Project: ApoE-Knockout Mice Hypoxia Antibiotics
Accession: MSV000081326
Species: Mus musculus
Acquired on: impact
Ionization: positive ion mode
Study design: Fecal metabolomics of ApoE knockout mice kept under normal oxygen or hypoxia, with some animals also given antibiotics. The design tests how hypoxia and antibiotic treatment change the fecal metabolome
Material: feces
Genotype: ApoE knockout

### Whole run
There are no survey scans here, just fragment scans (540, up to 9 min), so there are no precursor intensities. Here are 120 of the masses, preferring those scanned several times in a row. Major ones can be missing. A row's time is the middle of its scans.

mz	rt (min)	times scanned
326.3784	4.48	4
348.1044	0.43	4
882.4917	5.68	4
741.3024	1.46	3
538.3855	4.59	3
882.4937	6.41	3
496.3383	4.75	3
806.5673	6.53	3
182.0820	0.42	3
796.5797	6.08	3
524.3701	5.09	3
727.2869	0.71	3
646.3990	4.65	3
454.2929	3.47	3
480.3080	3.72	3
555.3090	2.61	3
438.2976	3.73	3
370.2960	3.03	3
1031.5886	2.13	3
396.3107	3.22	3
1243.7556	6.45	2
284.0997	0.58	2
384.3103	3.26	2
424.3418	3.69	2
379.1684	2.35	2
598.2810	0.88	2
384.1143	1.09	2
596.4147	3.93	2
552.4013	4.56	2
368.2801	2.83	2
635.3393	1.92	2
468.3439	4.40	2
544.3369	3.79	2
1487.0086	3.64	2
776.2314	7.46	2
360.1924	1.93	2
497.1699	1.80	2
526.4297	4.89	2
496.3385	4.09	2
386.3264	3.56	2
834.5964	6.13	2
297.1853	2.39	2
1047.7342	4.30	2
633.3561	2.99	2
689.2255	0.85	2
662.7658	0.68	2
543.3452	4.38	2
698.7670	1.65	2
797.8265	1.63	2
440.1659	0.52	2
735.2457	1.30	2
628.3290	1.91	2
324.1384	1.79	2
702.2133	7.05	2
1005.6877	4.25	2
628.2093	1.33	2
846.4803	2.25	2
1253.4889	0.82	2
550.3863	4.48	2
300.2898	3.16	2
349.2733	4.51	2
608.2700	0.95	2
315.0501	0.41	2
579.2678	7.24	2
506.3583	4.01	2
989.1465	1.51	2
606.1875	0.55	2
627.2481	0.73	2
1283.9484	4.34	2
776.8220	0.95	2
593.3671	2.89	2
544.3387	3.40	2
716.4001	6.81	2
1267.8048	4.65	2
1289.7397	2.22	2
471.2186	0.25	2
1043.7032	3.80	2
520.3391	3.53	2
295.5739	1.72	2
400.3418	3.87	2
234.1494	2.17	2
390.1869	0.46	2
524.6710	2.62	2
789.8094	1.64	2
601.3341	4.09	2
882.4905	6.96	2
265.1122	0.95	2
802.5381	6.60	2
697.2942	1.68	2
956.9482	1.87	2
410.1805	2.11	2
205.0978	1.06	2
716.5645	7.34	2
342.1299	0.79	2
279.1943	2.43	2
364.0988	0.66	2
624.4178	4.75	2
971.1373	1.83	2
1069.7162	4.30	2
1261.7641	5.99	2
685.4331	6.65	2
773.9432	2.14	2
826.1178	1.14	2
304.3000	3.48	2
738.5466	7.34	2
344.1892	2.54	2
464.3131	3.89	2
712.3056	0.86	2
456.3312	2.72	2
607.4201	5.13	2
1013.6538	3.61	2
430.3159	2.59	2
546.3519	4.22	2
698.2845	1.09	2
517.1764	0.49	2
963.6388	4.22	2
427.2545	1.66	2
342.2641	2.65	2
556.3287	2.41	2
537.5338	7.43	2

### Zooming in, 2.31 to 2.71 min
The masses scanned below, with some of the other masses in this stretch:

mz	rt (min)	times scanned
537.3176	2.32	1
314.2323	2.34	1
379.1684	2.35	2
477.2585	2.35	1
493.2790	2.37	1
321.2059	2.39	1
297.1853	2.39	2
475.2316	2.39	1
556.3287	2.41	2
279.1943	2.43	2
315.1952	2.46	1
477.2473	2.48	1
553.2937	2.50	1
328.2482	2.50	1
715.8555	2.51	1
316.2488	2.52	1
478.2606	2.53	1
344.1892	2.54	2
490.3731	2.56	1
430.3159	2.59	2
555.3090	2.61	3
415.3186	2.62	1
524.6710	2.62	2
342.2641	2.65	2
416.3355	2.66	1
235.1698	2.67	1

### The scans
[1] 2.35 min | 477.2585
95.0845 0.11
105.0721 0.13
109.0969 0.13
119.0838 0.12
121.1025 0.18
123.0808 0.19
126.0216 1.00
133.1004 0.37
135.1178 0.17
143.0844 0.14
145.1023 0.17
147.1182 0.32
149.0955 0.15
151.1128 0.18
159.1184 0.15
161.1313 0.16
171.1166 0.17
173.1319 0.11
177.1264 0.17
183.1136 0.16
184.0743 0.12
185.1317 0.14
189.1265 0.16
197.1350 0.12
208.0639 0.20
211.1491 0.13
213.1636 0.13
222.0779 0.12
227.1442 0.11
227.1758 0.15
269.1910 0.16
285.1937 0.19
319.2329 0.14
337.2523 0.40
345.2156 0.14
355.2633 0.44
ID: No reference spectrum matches. Formula: undetermined. Losses from the precursor: C5H8O4 to 345.2156. By mass alone: 171.1166 C13H15+, 151.1128 C10H15O+, 145.1023 C11H13+, 135.1178 C10H15+.

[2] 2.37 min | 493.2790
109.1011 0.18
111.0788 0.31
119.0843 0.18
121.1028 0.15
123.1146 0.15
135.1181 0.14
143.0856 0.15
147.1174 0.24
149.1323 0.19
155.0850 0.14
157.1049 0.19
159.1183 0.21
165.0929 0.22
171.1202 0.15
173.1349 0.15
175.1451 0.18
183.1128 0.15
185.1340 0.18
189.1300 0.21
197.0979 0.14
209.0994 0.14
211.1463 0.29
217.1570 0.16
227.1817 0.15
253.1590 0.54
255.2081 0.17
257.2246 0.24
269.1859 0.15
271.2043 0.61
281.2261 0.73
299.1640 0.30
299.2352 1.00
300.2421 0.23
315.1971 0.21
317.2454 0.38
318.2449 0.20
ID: Ion formula probably C27H41O8+.
Chance of each structure: 9% CC(=O)C1CCC2C3CC=C4CC(OC5OC(C(=O)O)C(O)C(O)C5O)CCC4(C)C3CCC12C as [M+H]+ (in silico) | 3% 17alpha-hydroxypregnanolone glucuronide, CC(=O)C1(O)CCC2C3CCC4CC(OC5OC(C(=O)O)C(O)C(O)C5O)CCC4(C)C3CCC21C as [M+H-H2O]+ | 88% other
Peaks: m/z 109.1011 C8H13+ | m/z 119.0843 C9H11+ | m/z 143.0856 C11H11+ | m/z 147.1174 C11H15+ | m/z 149.1323 C11H17+ | m/z 155.0850 C12H11+ | m/z 217.1570 C15H21O+ | m/z 253.1590 C18H21O+ | m/z 257.2246 C19H29+ | m/z 271.2043 C19H27O+ | m/z 281.2261 C21H29+ | m/z 299.1640 C19H23O3+ | m/z 299.2352 C21H31O+ | m/z 315.1971 C20H27O3+ | m/z 317.2454 C21H33O2+

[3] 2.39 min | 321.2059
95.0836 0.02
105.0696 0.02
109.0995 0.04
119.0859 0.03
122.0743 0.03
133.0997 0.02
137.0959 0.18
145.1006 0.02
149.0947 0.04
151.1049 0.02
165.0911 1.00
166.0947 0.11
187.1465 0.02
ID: Tentatively 5'-Carboxy-alpha-chromanol, Cc1c(C)c2c(c(C)c1O)CCC(C)(CCCC(C)C(=O)O)O2 (C19H28O4, [M+H]+).
Chance of each structure for C19H28O4 [M+H]+: 59% 5'-Carboxy-alpha-chromanol, Cc1c(C)c2c(c(C)c1O)CCC(C)(CCCC(C)C(=O)O)O2 | 5% Cc1c(C)c2c(c(C)c1O)CCC(C)(CCC(=O)OC(C)C)O2 | 36% other
Peaks: m/z 137.0959 C9H13O+ | m/z 165.0911 C10H13O2+

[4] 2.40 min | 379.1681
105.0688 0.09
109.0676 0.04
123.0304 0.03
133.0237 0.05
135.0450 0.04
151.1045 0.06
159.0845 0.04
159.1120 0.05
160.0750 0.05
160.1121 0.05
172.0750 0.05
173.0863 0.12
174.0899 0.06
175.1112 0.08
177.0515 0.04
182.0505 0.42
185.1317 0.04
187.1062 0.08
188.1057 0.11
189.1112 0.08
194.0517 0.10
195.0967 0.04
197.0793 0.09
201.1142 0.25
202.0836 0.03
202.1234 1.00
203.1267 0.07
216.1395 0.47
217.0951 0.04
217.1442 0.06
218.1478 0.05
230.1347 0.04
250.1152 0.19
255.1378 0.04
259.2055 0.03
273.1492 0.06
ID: Ion formula probably C19H27N2O4S+. This scan alone may not settle the call.
Peaks: m/z 105.0688 C8H9+ | m/z 133.0237 C3H5N2O4+ | m/z 135.0450 C8H7O2+ | m/z 159.0845 C8H15OS+ | m/z 159.1120 C7H15N2O2+ | m/z 160.0750 C10H10NO+ | m/z 160.1121 C11H14N+ | m/z 172.0750 C11H10NO+ | m/z 175.1112 C12H15O+ | m/z 182.0505 C8H10N2OS+• | m/z 185.1317 C14H17+ | m/z 187.1062 C8H15N2O3+ | m/z 188.1057 C12H14NO+ | m/z 189.1112 C9H17O4+ | m/z 197.0793 C10H13O4+ | m/z 201.1142 C13H15NO+• | m/z 202.1234 C13H16NO+ | m/z 216.1395 C14H18NO+ | m/z 250.1152 C13H18N2OS+• | m/z 273.1492 C17H21O3+

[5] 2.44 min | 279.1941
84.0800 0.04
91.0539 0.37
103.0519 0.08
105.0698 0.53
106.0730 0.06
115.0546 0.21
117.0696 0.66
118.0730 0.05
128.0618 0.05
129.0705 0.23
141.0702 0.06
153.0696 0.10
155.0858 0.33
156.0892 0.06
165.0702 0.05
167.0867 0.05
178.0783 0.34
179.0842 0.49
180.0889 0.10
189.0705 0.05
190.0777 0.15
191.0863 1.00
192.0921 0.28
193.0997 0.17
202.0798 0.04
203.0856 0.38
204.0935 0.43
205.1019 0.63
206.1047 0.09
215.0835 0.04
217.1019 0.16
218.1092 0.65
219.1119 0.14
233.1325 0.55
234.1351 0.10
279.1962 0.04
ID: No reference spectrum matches. Formula: undetermined. By mass alone: 117.0696 C9H9+, 105.0698 C8H9+, 91.0539 C7H7+.

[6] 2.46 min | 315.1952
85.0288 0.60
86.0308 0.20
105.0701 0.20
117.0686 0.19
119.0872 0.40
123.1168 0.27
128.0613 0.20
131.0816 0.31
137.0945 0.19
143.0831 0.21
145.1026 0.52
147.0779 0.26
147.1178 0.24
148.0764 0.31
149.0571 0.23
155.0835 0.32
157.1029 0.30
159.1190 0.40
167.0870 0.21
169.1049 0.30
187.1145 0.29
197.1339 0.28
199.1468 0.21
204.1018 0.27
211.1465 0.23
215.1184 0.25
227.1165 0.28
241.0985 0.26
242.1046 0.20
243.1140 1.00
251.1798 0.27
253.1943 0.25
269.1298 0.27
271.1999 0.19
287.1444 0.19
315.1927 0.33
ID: Ion formula probably C20H27O3+. Some main peaks are unassigned, so the spectrum may be mixed.

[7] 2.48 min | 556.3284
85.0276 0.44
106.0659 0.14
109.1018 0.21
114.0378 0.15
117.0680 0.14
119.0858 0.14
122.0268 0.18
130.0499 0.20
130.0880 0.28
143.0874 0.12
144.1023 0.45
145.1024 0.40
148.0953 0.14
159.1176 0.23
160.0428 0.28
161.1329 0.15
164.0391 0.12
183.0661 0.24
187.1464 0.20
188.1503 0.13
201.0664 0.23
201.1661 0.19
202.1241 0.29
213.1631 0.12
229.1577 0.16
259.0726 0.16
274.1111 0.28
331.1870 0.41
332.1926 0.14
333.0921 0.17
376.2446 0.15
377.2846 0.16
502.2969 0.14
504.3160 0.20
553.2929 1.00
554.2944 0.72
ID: C29H50NO7S+; most likely C29H49NO7S as [M+H]+. No structure assigned. Class: Steroids and steroid derivatives. This scan alone may not settle the call.
Peaks: m/z 85.0276 C4H5O2+ | m/z 106.0659 C7H8N+ | m/z 109.1018 C8H13+ | m/z 114.0378 C5H8NS+ | m/z 119.0858 C9H11+ | m/z 122.0268 C3H8NO2S+ | m/z 130.0499 C5H8NO3+ | m/z 144.1023 C7H14NO2+ | m/z 159.1176 C12H15+ | m/z 160.0428 C6H10NO2S+ | m/z 161.1329 C12H17+ | m/z 183.0661 C9H11O4+ | m/z 201.1661 C12H25S+ | m/z 202.1241 C13H16NO+ | m/z 213.1631 C16H21+ | m/z 229.1577 C16H21O+ | m/z 274.1111 C12H20NO4S+ | m/z 502.2969 C29H44NO4S+ (3 H2O lost)

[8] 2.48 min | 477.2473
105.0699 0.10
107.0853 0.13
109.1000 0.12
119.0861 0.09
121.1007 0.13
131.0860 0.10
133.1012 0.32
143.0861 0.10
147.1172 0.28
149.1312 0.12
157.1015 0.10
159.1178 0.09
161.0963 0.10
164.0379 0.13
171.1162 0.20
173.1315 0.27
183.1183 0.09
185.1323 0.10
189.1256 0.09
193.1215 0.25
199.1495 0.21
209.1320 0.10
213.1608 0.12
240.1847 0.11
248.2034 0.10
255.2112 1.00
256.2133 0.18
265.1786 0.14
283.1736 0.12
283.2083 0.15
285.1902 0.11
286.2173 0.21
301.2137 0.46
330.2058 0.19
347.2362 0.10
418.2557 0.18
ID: Ion formula probably C26H37O8+.
Peaks: m/z 105.0699 C8H9+ | m/z 107.0853 C8H11+ | m/z 109.1000 C8H13+ | m/z 119.0861 C9H11+ | m/z 121.1007 C9H13+ | m/z 131.0860 C10H11+ | m/z 133.1012 C10H13+ | m/z 143.0861 C11H11+ | m/z 147.1172 C11H15+ | m/z 149.1312 C11H17+ | m/z 157.1015 C12H13+ | m/z 159.1178 C12H15+ | m/z 161.0963 C11H13O+ | m/z 171.1162 C13H15+ | m/z 173.1315 C13H17+ | m/z 185.1323 C14H17+ | m/z 193.1215 C12H17O2+ | m/z 199.1495 C15H19+ | m/z 209.1320 C16H17+ | m/z 255.2112 C19H27+ | m/z 265.1786 C16H25O3+ | m/z 283.1736 C12H27O7+ | m/z 347.2362 C25H31O+

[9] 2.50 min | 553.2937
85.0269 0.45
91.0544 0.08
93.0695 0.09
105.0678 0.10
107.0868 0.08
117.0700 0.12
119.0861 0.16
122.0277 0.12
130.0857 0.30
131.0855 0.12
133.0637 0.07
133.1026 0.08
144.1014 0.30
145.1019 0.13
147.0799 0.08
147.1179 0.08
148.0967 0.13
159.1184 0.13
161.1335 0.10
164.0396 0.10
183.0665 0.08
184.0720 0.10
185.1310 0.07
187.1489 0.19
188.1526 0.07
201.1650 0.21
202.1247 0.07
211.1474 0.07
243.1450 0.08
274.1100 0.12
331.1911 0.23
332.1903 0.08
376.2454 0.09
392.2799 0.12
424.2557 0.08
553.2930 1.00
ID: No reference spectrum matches. Formula: undetermined. By mass alone: 161.1335 C12H17+, 148.0967 C6H14NO3+, 147.1179 C11H15+, 131.0855 C10H11+, 119.0861 C9H11+, 117.0700 C9H9+, 93.0695 C7H9+, 91.0544 C7H7+.

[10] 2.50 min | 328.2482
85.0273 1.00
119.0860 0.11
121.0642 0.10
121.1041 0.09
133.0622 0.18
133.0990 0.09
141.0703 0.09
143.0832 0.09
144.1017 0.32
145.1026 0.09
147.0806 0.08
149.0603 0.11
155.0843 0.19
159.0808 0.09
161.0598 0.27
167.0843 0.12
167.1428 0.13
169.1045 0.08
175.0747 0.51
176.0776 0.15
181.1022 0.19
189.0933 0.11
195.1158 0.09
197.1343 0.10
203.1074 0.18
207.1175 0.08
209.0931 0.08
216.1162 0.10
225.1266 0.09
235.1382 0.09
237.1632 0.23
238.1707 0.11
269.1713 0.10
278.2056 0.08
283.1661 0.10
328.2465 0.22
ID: Ion formula probably C18H34NO4+.
Peaks: m/z 85.0273 C4H5O2+ | m/z 119.0860 C9H11+ | m/z 121.0642 C8H9O+ | m/z 141.0703 C11H9+ | m/z 144.1017 C7H14NO2+ | m/z 147.0806 C10H11O+ | m/z 149.0603 C9H9O2+ | m/z 155.0843 C12H11+ | m/z 159.0808 C11H11O+ | m/z 161.0598 C10H9O2+ | m/z 167.0843 C13H11+ | m/z 167.1428 C11H19O+ | m/z 175.0747 C11H11O2+ | m/z 238.1707 C18H22+• | m/z 328.2465 C18H34NO4+ precursor

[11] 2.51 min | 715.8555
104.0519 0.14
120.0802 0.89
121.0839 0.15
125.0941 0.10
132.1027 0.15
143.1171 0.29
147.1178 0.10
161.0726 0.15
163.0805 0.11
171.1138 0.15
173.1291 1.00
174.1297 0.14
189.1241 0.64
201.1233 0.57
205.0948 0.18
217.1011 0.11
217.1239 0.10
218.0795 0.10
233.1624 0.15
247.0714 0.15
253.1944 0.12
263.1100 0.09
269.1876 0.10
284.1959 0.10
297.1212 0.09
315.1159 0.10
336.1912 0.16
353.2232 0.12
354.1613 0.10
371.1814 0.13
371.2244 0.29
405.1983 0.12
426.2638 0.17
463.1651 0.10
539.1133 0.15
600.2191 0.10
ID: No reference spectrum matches. Formula: undetermined. By mass alone: 147.1178 C11H15+, 132.1027 C6H14NO2+, 120.0802 C8H10N+.

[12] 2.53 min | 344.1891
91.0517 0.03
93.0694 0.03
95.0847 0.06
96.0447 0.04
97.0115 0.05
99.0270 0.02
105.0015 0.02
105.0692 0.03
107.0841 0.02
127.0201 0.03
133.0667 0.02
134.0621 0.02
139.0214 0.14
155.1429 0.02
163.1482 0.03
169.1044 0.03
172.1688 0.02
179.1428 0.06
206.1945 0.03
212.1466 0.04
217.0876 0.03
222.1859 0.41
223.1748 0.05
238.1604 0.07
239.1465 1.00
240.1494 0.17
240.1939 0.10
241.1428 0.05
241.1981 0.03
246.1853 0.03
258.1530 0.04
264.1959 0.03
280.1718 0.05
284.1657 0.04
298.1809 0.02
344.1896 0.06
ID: Ion formula probably C17H30NO4S+.
Peaks: m/z 95.0847 C7H11+ | m/z 97.0115 C5H5S+ | m/z 139.0214 C7H7OS+ | m/z 179.1428 C12H19O+ | m/z 212.1466 C12H22NS+ | m/z 222.1859 C14H24NO+ | m/z 238.1604 C17H20N+ | m/z 239.1465 C14H23OS+ | m/z 240.1939 C14H26NO2+ | m/z 241.1428 C13H21O4+ | m/z 258.1530 C13H24NO2S+ (C4H6O2 lost) | m/z 280.1718 C16H26NOS+ (CH2O2 + H2O lost) | m/z 284.1657 C15H26NO2S+ (C2H4O2 lost) | m/z 344.1896 C17H30NO4S+ precursor

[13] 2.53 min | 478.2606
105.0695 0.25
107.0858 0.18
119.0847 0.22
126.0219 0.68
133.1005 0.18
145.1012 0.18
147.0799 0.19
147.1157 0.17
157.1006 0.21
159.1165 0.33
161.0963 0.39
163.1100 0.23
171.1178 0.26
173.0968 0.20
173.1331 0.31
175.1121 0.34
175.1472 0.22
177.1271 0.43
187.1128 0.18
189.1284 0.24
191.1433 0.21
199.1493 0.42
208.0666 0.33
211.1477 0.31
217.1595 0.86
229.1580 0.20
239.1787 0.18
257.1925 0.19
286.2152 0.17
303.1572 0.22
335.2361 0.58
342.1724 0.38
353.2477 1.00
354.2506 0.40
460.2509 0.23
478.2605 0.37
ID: C26H40NO5S+; most likely C26H39NO5S as [M+H]+. No structure assigned. Class: Steroids and steroid derivatives.
Chance of each structure: 17% CC(CCC(=O)NCCS(=O)(=O)O)C1CCC2C3C=CC4=CC(=O)CCC4(C)C3CCC12C as [M+H]+ (in silico) | 6% CC(CCC(=O)NCCS(=O)(=O)O)C1CCC2C3C(O)CC4=CC(=O)CCC4(C)C3CCC12C as [M+H-H2O]+ | 77% other
Peaks: m/z 105.0695 C8H9+ | m/z 107.0858 C8H11+ | m/z 119.0847 C9H11+ | m/z 126.0219 C2H8NO3S+ | m/z 133.1005 C10H13+ | m/z 145.1012 C11H13+ | m/z 147.0799 C10H11O+ | m/z 147.1157 C11H15+ | m/z 157.1006 C12H13+ | m/z 159.1165 C12H15+ | m/z 161.0963 C11H13O+ | m/z 171.1178 C13H15+ | m/z 173.0968 C12H13O+ | m/z 173.1331 C13H17+ | m/z 175.1121 C12H15O+ | m/z 175.1472 C13H19+ | m/z 177.1271 C12H17O+ | m/z 187.1128 C13H15O+ | m/z 189.1284 C13H17O+ | m/z 191.1433 C13H19O+ | m/z 199.1493 C15H19+ | m/z 211.1477 C16H19+ | m/z 217.1595 C15H21O+ | m/z 229.1580 C16H21O+ | m/z 239.1787 C18H23+ | m/z 257.1925 C15H29OS+ | m/z 286.2152 C19H28NO+ | m/z 303.1572 C18H23O4+ | m/z 335.2361 C24H31O+ | m/z 353.2477 C24H33O2+ | m/z 460.2509 C26H38NO4S+ (H2O lost) | m/z 478.2605 C26H40NO5S+ precursor

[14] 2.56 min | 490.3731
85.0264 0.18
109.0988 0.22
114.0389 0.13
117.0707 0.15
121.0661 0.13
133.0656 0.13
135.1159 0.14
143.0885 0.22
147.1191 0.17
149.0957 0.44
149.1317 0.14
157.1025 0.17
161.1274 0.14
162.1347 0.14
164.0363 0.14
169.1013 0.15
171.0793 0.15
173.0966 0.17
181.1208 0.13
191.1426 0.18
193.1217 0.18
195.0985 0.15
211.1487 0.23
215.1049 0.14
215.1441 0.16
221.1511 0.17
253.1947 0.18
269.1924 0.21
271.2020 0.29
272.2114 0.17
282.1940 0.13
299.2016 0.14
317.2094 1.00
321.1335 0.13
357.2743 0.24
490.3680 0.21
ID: Ion formula probably C26H52NO7+. This scan alone may not settle the call.

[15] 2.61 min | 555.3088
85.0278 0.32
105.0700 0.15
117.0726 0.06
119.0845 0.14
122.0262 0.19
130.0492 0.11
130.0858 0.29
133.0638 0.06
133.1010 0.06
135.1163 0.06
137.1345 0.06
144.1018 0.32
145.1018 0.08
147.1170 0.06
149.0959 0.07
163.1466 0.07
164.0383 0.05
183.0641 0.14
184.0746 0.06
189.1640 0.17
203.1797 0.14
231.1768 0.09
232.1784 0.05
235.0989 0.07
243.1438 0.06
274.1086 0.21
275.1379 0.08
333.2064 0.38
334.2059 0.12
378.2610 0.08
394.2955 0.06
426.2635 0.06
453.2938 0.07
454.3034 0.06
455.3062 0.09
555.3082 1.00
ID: Ion formula probably C28H47N2O7S+. This scan alone may not settle the call.
Peaks: m/z 85.0278 C4H5O2+ | m/z 105.0700 C8H9+ | m/z 117.0726 C6H13S+ | m/z 119.0845 C9H11+ | m/z 122.0262 C3H8NO2S+ | m/z 130.0492 C5H8NO3+ | m/z 130.0858 C6H12NO2+ | m/z 133.0638 C9H9O+ | m/z 133.1010 C10H13+ | m/z 135.1163 C10H15+ | m/z 144.1018 C7H14NO2+ | m/z 145.1018 C11H13+ | m/z 147.1170 C11H15+ | m/z 149.0959 C10H13O+ | m/z 164.0383 C5H10NO3S+ | m/z 183.0641 C9H11O4+ | m/z 184.0746 C12H10NO+ | m/z 189.1640 C14H21+ | m/z 203.1797 C15H23+ | m/z 231.1768 C13H27OS+ | m/z 235.0989 C10H19O4S+ | m/z 275.1379 C15H19N2O3+ | m/z 333.2064 C20H29O4+ | m/z 334.2059 C16H32NO4S+ | m/z 426.2635 C26H36NO4+ | m/z 453.2938 C24H41N2O6+ | m/z 454.3034 C24H42N2O6+• | m/z 555.3082 C28H47N2O7S+ precursor

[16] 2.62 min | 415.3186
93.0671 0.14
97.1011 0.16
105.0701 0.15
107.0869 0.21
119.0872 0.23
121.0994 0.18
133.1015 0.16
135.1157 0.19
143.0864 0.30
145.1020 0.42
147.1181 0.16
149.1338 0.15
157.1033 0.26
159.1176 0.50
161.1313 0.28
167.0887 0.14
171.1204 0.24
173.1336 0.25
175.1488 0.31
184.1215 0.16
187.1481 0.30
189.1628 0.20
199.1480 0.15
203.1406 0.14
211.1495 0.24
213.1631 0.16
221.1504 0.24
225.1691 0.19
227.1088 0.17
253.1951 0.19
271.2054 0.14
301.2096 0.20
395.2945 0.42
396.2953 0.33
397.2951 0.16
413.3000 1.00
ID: Composition C27H43O3+; not identified further.

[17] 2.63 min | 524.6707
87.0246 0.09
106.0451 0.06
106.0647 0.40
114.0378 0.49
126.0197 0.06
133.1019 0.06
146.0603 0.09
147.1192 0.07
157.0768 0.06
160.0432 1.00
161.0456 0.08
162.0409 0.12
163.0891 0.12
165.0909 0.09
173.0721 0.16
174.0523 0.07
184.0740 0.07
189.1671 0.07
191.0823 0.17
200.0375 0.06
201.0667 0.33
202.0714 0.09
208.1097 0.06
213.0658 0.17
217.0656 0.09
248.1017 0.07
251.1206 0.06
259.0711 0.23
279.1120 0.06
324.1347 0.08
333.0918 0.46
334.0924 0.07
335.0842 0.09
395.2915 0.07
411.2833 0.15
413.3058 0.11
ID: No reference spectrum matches. Formula: undetermined. By mass alone: 133.1019 C10H13+, 126.0197 C5H4NO3+, 106.0647 C7H8N+.

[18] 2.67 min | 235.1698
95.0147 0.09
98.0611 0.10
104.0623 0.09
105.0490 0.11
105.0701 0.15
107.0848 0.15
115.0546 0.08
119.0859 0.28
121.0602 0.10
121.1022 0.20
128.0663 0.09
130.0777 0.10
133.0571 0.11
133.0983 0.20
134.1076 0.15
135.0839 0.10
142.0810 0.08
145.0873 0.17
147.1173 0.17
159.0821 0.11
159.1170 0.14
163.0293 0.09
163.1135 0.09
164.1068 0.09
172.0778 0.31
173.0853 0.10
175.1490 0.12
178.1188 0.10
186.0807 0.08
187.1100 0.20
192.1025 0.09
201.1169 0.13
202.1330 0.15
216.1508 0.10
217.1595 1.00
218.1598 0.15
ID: C15H23O2+; most likely C15H22O2 as [M+H]+. No structure assigned.
Peaks: m/z 105.0701 C8H9+ | m/z 107.0848 C8H11+ | m/z 115.0546 C9H7+ | m/z 119.0859 C9H11+ | m/z 121.1022 C9H13+ | m/z 147.1173 C11H15+ (C4H8O2 lost) | m/z 159.1170 C12H15+ (C3H8O2 lost) | m/z 175.1490 C13H19+ (C2H4O2 lost) | m/z 217.1595 C15H21O+ (H2O lost)

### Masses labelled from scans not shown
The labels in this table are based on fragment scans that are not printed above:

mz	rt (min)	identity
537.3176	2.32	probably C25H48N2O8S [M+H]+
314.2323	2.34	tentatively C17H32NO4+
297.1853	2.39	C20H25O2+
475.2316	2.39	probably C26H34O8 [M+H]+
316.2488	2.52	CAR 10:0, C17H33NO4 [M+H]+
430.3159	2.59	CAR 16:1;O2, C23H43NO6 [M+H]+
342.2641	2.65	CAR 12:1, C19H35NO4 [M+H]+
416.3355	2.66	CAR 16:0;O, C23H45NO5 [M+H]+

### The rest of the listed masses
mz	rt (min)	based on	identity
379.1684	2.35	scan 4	tentatively C19H27N2O4S+
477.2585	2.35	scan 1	no label
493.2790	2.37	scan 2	tentatively C27H41O8+
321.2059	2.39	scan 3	tentatively 5'-Carboxy-alpha-chromanol, C19H28O4 [M+H]+
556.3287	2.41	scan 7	probably C29H49NO7S [M+H]+
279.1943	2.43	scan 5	no label
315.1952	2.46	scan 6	tentatively C20H27O3+ (the spectrum may be mixed)
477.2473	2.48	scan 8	tentatively C26H37O8+
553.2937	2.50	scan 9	no label
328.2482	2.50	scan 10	tentatively C18H34NO4+
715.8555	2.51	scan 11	no label
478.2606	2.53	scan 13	probably C26H39NO5S [M+H]+
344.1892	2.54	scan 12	tentatively C17H30NO4S+
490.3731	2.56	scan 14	tentatively C26H52NO7+
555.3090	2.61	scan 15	tentatively C28H47N2O7S+
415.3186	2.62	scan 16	probably C27H43O3+
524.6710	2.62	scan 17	no label
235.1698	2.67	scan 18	probably C15H22O2 [M+H]+